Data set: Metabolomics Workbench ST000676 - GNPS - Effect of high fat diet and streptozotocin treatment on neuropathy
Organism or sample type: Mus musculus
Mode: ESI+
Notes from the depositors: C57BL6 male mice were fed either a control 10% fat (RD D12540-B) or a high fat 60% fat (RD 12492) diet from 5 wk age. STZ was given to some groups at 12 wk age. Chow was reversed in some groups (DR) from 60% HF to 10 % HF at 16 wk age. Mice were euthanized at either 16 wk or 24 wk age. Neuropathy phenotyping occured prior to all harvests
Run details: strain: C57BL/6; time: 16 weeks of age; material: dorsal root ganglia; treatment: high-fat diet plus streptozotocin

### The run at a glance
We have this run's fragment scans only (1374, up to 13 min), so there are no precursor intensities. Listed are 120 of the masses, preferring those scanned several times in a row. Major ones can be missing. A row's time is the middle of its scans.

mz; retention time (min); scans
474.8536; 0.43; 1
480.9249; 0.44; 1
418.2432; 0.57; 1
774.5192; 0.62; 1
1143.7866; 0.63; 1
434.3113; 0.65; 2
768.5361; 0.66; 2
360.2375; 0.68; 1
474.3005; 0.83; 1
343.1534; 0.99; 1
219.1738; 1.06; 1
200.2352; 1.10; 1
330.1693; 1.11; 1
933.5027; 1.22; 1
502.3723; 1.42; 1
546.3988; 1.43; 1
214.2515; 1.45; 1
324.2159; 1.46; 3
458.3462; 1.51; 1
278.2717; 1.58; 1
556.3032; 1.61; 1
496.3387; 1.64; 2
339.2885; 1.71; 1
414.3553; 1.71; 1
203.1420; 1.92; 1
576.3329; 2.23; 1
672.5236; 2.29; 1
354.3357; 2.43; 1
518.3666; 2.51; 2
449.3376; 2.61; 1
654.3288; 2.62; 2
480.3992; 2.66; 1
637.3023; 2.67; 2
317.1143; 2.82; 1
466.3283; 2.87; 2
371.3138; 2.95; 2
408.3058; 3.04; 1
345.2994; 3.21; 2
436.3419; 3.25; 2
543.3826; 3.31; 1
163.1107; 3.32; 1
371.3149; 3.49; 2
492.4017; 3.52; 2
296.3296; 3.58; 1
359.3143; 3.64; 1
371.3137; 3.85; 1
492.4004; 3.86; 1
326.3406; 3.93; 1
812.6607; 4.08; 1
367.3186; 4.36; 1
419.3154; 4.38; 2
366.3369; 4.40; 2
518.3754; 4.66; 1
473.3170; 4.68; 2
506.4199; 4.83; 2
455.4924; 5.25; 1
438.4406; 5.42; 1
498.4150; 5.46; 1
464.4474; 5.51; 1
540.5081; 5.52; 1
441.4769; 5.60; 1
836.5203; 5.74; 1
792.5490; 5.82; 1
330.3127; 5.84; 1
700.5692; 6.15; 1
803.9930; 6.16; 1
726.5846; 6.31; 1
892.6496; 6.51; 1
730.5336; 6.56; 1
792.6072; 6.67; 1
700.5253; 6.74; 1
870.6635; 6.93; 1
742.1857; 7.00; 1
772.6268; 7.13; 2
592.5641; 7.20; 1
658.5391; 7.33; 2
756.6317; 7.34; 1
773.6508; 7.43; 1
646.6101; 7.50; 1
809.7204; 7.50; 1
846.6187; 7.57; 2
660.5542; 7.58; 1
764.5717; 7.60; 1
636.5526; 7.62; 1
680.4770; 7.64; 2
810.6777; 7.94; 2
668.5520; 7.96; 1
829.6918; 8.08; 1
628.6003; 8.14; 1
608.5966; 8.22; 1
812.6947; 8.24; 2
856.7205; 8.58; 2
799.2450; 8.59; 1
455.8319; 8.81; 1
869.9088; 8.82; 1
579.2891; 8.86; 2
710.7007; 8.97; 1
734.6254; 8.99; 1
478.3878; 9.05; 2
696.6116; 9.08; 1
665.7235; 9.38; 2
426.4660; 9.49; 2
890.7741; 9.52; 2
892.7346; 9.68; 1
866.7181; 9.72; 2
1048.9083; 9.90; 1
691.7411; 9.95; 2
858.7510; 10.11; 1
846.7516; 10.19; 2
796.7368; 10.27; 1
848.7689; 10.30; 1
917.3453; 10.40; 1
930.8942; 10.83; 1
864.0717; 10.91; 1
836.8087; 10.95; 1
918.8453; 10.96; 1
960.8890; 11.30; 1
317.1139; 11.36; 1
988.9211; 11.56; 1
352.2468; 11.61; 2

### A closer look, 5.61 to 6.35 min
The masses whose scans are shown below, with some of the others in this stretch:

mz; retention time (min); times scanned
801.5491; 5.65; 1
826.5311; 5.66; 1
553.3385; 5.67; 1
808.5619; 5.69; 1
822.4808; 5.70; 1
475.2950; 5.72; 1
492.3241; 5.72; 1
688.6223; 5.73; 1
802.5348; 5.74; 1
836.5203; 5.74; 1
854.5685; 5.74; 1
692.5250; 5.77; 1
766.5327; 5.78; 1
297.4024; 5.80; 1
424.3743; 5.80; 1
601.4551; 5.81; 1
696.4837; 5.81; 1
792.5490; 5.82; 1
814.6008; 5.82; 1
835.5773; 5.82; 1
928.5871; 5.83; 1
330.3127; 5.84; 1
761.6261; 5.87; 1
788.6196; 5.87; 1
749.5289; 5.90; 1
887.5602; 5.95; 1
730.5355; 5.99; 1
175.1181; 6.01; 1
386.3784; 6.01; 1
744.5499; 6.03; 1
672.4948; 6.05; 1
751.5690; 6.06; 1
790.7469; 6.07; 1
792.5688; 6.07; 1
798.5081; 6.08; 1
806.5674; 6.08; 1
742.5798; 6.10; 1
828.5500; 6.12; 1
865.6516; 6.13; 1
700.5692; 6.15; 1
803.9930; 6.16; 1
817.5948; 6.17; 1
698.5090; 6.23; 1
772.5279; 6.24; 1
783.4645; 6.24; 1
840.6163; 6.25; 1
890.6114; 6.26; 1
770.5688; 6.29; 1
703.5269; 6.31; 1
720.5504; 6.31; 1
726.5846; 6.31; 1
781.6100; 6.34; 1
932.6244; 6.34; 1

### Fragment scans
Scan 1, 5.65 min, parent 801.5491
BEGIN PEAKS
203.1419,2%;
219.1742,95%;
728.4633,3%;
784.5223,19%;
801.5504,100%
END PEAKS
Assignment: [M+NH4]+ of C48H69N3O6; best candidate, uncertain: Irganox 3114, CC(C)(C)c1cc(Cn2c(=O)n(Cc3cc(C(C)(C)C)c(O)c(C(C)(C)C)c3)c(=O)n(Cc3cc(C(C)(C)C)c(O)c(C(C)(C)C)c3)c2=O)cc(C(C)(C)C)c1O. Likely class: Benzene and substituted derivatives.
Assigned peaks:
- m/z 801.5504 precursor
- m/z 784.5223 C48H70N3O6+ (loss of NH3)
- m/z 219.1742 C15H23O+
Possible structures for C48H69N3O6 [M+NH4]+ (probability):
- 0.65 Irganox 3114, CC(C)(C)c1cc(Cn2c(=O)n(Cc3cc(C(C)(C)C)c(O)c(C(C)(C)C)c3)c(=O)n(Cc3cc(C(C)(C)C)c(O)c(C(C)(C)C)c3)c2=O)cc(C(C)(C)C)c1O
- 0.35 something else

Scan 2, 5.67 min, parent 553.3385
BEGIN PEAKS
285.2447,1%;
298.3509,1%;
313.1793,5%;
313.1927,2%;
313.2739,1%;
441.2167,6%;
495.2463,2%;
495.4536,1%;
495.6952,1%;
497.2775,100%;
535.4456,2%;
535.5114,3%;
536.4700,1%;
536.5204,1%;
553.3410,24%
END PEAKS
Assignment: Mass differences fit C4H8 to 497.2775. Candidate ion formulas, none certain: C29H50N2O6P+ 0.12. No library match.

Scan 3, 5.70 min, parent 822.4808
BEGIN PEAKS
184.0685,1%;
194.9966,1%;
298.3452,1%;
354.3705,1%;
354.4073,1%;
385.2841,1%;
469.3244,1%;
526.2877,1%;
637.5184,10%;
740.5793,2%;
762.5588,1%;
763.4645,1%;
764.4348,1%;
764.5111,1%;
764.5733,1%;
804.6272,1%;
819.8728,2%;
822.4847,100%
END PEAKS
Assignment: Appears at about the same time as scan 1, and together they fit one molecule, C48H69N3O6, as [M+NH4]+ there and [M+K]+ here. So this ion is probably C48H69KN3O6+.

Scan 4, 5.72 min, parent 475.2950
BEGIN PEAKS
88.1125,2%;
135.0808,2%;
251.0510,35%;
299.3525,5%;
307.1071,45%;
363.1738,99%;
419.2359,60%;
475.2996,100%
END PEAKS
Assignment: [M+H]+ of C28H43O4P; best candidate, uncertain: bis(2,4-ditert-butylphenyl) hydrogen phosphate, CC(C)(C)c1ccc(OP(=O)(O)Oc2ccc(C(C)(C)C)cc2C(C)(C)C)c(C(C)(C)C)c1.
Assigned peaks:
- m/z 475.2996 precursor
- m/z 419.2359 C24H36O4P+ (loss of C4H8)
- m/z 363.1738 C20H28O4P+
- m/z 307.1071 C16H20O4P+
Possible structures for C28H43O4P [M+H]+ (probability):
- 0.59 bis(2,4-ditert-butylphenyl) hydrogen phosphate, CC(C)(C)c1ccc(OP(=O)(O)Oc2ccc(C(C)(C)C)cc2C(C)(C)C)c(C(C)(C)C)c1
- 0.41 something else

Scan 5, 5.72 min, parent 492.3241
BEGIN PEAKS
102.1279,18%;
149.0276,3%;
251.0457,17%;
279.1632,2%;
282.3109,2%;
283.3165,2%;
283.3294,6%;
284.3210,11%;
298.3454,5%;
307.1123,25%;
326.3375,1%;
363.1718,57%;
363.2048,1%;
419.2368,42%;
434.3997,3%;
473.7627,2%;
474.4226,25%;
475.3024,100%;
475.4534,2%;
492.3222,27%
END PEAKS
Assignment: Appears at about the same time as scan 4, and the two masses fit one molecule, C28H43O4P, as [M+H]+ there and [M+NH4]+ here. The ion is then C28H47NO4P+.

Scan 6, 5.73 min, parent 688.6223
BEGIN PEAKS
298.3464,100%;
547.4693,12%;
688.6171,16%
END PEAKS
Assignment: Tentative composition C44H82NO4+.
Assigned peaks:
- m/z 688.6171 precursor
- m/z 547.4693 C35H63O4+
- m/z 298.3464 C20H44N+

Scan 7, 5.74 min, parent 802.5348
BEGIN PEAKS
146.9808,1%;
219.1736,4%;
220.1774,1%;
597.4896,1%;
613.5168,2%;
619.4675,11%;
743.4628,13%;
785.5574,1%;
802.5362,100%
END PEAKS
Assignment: Likely the lipid PC 36:5 (C44H78NO8P, [M+Na]+).
Assigned peaks:
- m/z 802.5362 precursor
- m/z 743.4628 C41H69NaO8P+ (loss of C3H9N)
- m/z 219.1736 C15H23O+
- m/z 146.9808 C2H5NaO4P+

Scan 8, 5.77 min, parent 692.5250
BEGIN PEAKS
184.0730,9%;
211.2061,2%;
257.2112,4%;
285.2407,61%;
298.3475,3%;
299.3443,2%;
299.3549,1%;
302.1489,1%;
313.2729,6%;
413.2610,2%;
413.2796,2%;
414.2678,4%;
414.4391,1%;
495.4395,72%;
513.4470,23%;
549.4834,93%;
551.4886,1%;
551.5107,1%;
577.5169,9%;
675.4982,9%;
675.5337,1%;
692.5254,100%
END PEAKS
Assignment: Tentative composition C37H75NO8P+.
Assigned peaks:
- m/z 692.5254 precursor
- m/z 675.4982 C37H72O8P+ (loss of NH3)
- m/z 549.4834 C35H65O4+
- m/z 495.4395 C31H59O4+
- m/z 313.2729 C19H37O3+
- m/z 285.2407 C17H33O3+
- m/z 257.2112 C15H29O3+
- m/z 184.0730 C5H15NO4P+
Possible structures for C37H71O8P [M+NH4]+ (probability):
- 0.24 CCCCCCCCC=CCCCCCCCC(=O)OC(COC(=O)CCCCCCCCCCCCC)COP(=O)(O)OCC
- 0.76 something else

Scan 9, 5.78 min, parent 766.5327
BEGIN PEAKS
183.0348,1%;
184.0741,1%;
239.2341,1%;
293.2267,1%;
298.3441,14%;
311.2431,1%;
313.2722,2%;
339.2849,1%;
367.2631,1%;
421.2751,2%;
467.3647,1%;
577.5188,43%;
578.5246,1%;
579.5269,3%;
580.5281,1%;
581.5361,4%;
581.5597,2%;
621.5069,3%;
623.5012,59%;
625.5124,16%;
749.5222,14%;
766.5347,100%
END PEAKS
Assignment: Tentative composition C43H77NO8P+.
Assigned peaks:
- m/z 766.5347 precursor
- m/z 577.5188 C37H69O4+

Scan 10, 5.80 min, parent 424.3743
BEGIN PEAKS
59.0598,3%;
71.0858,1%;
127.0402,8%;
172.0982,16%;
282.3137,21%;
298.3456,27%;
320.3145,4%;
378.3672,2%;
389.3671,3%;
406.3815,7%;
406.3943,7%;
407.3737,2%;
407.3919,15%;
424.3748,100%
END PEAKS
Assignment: Tentative composition C26H50NO3+. A better scan would help confirm this.

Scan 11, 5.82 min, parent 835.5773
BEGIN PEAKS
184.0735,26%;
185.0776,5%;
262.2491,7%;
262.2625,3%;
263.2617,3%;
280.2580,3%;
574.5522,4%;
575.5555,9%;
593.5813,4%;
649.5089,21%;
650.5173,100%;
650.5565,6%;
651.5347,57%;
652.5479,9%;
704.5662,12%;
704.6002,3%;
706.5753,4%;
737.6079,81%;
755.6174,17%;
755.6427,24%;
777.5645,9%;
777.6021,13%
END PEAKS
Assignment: Tentatively the lipid SHexCer 38:2;O2 (C44H83NO11S, [M+H]+). What was isolated is the M+1 isotope of that ion.

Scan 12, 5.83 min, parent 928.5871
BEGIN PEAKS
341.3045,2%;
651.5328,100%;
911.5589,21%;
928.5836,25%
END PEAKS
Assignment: Tentatively the lipid PI 40:6 (C49H83O13P, [M+NH4]+).
Assigned peaks:
- m/z 928.5836 precursor
- m/z 911.5589 C49H84O13P+ (loss of NH3)

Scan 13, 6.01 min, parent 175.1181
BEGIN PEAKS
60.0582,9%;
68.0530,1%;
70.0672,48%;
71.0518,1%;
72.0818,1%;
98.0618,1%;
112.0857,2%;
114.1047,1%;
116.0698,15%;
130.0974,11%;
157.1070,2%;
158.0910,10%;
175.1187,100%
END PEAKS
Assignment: [M+H]+, C6H14N4O2, N=C(N)NCCCC(N)C(=O)O, Arginine [level 2].
Assigned peaks:
- m/z 175.1187 precursor
- m/z 130.0974 C5H12N3O+ (loss of CH3NO)
- m/z 116.0698 C5H10NO2+ from *CCCC(N)C(=O)O
- m/z 112.0857 C5H10N3+ (loss of CH5NO2)

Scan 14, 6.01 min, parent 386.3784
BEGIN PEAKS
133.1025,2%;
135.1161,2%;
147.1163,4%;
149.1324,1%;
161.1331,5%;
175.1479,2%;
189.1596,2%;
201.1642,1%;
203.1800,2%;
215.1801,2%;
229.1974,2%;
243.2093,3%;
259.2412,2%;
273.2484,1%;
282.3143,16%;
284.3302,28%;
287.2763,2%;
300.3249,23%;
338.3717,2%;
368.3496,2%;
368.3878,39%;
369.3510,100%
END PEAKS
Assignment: Likely formula C27H47N ([M+H]+, ion C27H48N+).
Assigned peaks:
- m/z 369.3510 C27H45+ (loss of NH3)
- m/z 284.3302 C19H42N+
- m/z 282.3143 C19H40N+
- m/z 161.1331 C12H17+
- m/z 147.1163 C11H15+
Possible structures for C27H47N [M+H]+ (probability):
- 0.48 CC(C)CCCC(C)C1CCC2C3CC=C4CC(N)CCC4(C)C3CCC12C
- 0.52 something else

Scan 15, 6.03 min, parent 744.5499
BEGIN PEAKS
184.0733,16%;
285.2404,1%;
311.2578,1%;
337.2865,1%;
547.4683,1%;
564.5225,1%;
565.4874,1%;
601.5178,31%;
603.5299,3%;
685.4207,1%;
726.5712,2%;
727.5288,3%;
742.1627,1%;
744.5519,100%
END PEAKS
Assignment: Tentative composition C41H79NO8P+.
Assigned peaks:
- m/z 744.5519 precursor
- m/z 727.5288 C41H76O8P+ (loss of NH3)
- m/z 603.5299 C39H71O4+
- m/z 601.5178 C39H69O4+
- m/z 547.4683 C35H63O4+
- m/z 184.0733 C5H15NO4P+

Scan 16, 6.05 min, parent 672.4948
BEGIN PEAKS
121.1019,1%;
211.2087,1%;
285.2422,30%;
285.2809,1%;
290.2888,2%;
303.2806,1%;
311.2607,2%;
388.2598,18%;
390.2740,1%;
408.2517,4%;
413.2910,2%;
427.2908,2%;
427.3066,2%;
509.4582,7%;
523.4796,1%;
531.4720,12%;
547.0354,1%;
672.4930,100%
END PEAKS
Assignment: Likely formula C37H70NO7P ([M+H]+, ion C37H71NO7P+). Likely class: Glycerophospholipids. A better scan would help confirm this.
Assigned peaks:
- m/z 672.4930 precursor
- m/z 408.2517 C19H39NO6P+
- m/z 388.2598 C20H39NO4P+
- m/z 285.2422 C17H33O3+

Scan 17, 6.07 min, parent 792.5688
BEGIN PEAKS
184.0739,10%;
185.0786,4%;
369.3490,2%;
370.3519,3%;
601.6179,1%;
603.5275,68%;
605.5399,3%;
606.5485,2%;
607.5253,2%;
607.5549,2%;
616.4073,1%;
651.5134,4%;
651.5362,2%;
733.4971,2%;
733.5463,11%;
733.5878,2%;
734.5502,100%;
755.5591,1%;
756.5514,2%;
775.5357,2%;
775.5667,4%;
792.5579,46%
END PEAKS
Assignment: The ion is C42H83NO10P+.

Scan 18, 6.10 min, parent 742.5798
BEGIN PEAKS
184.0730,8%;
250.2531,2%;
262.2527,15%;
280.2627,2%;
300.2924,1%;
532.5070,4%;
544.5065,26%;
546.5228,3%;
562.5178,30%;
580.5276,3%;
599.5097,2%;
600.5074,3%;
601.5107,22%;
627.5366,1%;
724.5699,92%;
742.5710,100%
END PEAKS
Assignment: Mass differences fit H2O to 724.5699, C6H12O6 to 562.5178. No confident formula. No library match.

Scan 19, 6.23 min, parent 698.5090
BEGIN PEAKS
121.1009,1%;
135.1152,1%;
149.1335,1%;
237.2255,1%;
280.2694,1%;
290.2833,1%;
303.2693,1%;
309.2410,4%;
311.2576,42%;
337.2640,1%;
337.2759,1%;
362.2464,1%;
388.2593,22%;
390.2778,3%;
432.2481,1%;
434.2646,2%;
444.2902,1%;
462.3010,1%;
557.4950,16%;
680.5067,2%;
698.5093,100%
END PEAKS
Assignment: Tentatively the lipid PE O-34:4 (C39H72NO7P, [M+H]+).
Assigned peaks:
- m/z 698.5093 precursor
- m/z 557.4950 C37H65O3+
- m/z 434.2646 C21H41NO6P+
- m/z 390.2778 C20H41NO4P+
- m/z 388.2593 C20H39NO4P+
- m/z 311.2576 C19H35O3+
- m/z 309.2410 C19H33O3+

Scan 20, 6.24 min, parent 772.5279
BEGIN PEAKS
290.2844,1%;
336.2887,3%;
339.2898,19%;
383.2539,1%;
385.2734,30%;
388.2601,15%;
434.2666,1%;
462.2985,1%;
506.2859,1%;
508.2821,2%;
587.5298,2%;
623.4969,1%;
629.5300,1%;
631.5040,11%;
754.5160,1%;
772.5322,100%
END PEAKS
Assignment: Likely the lipid PE O-40:9 (C45H74NO7P, [M+H]+).
Assigned peaks:
- m/z 772.5322 precursor
- m/z 754.5160 C45H73NO6P+ (loss of H2O)
- m/z 508.2821 C27H43NO6P+
- m/z 388.2601 C20H39NO4P+
- m/z 385.2734 C25H37O3+
- m/z 339.2898 C21H39O3+
- m/z 336.2887 C21H38NO2+

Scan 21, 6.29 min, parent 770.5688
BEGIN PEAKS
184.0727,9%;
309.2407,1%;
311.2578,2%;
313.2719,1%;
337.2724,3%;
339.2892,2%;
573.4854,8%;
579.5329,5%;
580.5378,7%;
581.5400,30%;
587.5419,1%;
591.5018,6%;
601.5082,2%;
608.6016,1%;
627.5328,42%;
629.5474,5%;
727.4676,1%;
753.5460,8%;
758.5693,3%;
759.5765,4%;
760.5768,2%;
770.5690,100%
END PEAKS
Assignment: Tentative composition C43H81NO8P+. A better scan would help confirm this.
Assigned peaks:
- m/z 770.5690 precursor
- m/z 753.5460 C43H78O8P+ (loss of NH3)
- m/z 629.5474 C41H73O4+
- m/z 627.5328 C41H71O4+
- m/z 579.5329 C37H71O4+
- m/z 573.4854 C37H65O4+
- m/z 339.2892 C21H39O3+
- m/z 337.2724 C21H37O3+
- m/z 311.2578 C19H35O3+
- m/z 184.0727 C5H15NO4P+

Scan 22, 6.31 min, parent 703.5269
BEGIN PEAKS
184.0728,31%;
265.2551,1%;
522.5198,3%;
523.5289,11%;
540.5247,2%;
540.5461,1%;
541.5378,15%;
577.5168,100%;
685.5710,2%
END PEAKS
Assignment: Candidate ion formulas, none certain: C38H75N2O7S+ 0.09. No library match.

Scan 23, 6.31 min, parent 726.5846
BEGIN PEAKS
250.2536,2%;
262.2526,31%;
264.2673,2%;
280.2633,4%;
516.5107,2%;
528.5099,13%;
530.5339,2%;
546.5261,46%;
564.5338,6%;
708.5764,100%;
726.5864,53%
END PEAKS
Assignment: Tentatively the lipid HexCer 36:2;O2 (C42H79NO8, [M+H]+).
Assigned peaks:
- m/z 726.5864 precursor
- m/z 708.5764 C42H78NO7+ (loss of H2O)
- m/z 564.5338 C36H70NO3+
- m/z 546.5261 C36H68NO2+
- m/z 262.2526 C18H32N+

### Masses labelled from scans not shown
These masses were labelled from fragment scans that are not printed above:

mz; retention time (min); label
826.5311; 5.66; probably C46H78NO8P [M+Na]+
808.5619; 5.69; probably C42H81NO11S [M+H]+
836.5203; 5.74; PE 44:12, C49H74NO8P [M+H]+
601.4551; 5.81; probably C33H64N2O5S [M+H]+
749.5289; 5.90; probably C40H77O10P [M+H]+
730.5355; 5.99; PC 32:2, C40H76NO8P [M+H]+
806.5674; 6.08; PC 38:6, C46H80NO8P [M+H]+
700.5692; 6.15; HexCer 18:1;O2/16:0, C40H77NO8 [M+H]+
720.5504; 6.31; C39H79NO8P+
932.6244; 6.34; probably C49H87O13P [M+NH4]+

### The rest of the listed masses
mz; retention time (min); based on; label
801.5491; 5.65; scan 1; tentatively Irganox 3114, C48H69N3O6 [M+NH4]+, usually a lab contaminant
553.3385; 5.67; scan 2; unknown
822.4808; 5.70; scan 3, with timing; probably [M+K]+ of the molecule that gives 801.5491 (tentatively Irganox 3114), usually a lab contaminant
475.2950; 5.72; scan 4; tentatively bis(2,4-ditert-butylphenyl) hydrogen phosphate, C28H43O4P [M+H]+, usually a lab contaminant
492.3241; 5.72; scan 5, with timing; probably [M+NH4]+ of the molecule that gives 475.2950 (C28H43O4P), usually a lab contaminant
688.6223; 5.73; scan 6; tentatively C44H82NO4+
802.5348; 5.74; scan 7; likely PC 36:5, C44H78NO8P [M+Na]+
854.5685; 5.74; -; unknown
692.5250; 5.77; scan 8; tentatively C37H75NO8P+
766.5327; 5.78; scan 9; tentatively C43H77NO8P+
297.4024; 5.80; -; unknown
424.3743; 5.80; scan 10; tentatively C26H50NO3+
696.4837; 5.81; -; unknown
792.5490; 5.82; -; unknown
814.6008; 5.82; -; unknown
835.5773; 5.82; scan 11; perhaps an isotope peak of C44H84NO11S+
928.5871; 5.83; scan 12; tentatively PI 40:6, C49H83O13P [M+NH4]+
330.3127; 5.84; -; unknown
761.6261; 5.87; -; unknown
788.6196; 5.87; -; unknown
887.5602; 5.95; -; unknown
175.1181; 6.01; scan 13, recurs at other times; putatively Arginine, C6H14N4O2 [M+H]+ (perhaps background, or a peak's tail)
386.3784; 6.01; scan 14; probably C27H47N [M+H]+
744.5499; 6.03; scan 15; tentatively C41H79NO8P+
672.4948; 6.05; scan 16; probably C37H70NO7P [M+H]+
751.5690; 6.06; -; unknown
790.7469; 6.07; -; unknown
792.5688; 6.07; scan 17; probably C42H83NO10P+
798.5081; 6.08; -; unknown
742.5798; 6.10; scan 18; unknown
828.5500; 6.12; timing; probably [M+Na]+ of the molecule that gives 806.5674 (PC 38:6)
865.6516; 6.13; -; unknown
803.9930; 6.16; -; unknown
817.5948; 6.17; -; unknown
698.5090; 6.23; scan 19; tentatively PE O-34:4, C39H72NO7P [M+H]+
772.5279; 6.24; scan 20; likely PE O-40:9, C45H74NO7P [M+H]+
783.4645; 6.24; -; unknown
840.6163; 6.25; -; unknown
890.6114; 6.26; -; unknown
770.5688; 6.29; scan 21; tentatively C43H81NO8P+
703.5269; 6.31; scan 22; unknown
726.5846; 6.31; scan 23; tentatively HexCer 36:2;O2, C42H79NO8 [M+H]+
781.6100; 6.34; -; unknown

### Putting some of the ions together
- At 5.65 min, 2 masses probably come from one molecule, tentatively Irganox 3114 (C48H69N3O6), usually a lab contaminant: 801.5491 [M+NH4]+ and 822.4808 [M+K]+.
- At 5.72 min, 2 masses probably come from one molecule, tentatively bis(2,4-ditert-butylphenyl) hydrogen phosphate (C28H43O4P), usually a lab contaminant: 475.2950 [M+H]+ and 492.3241 [M+NH4]+.
- At 6.08 min, 2 masses probably come from one molecule, PC 38:6 (C46H80NO8P): 806.5674 [M+H]+ and 828.5500 [M+Na]+.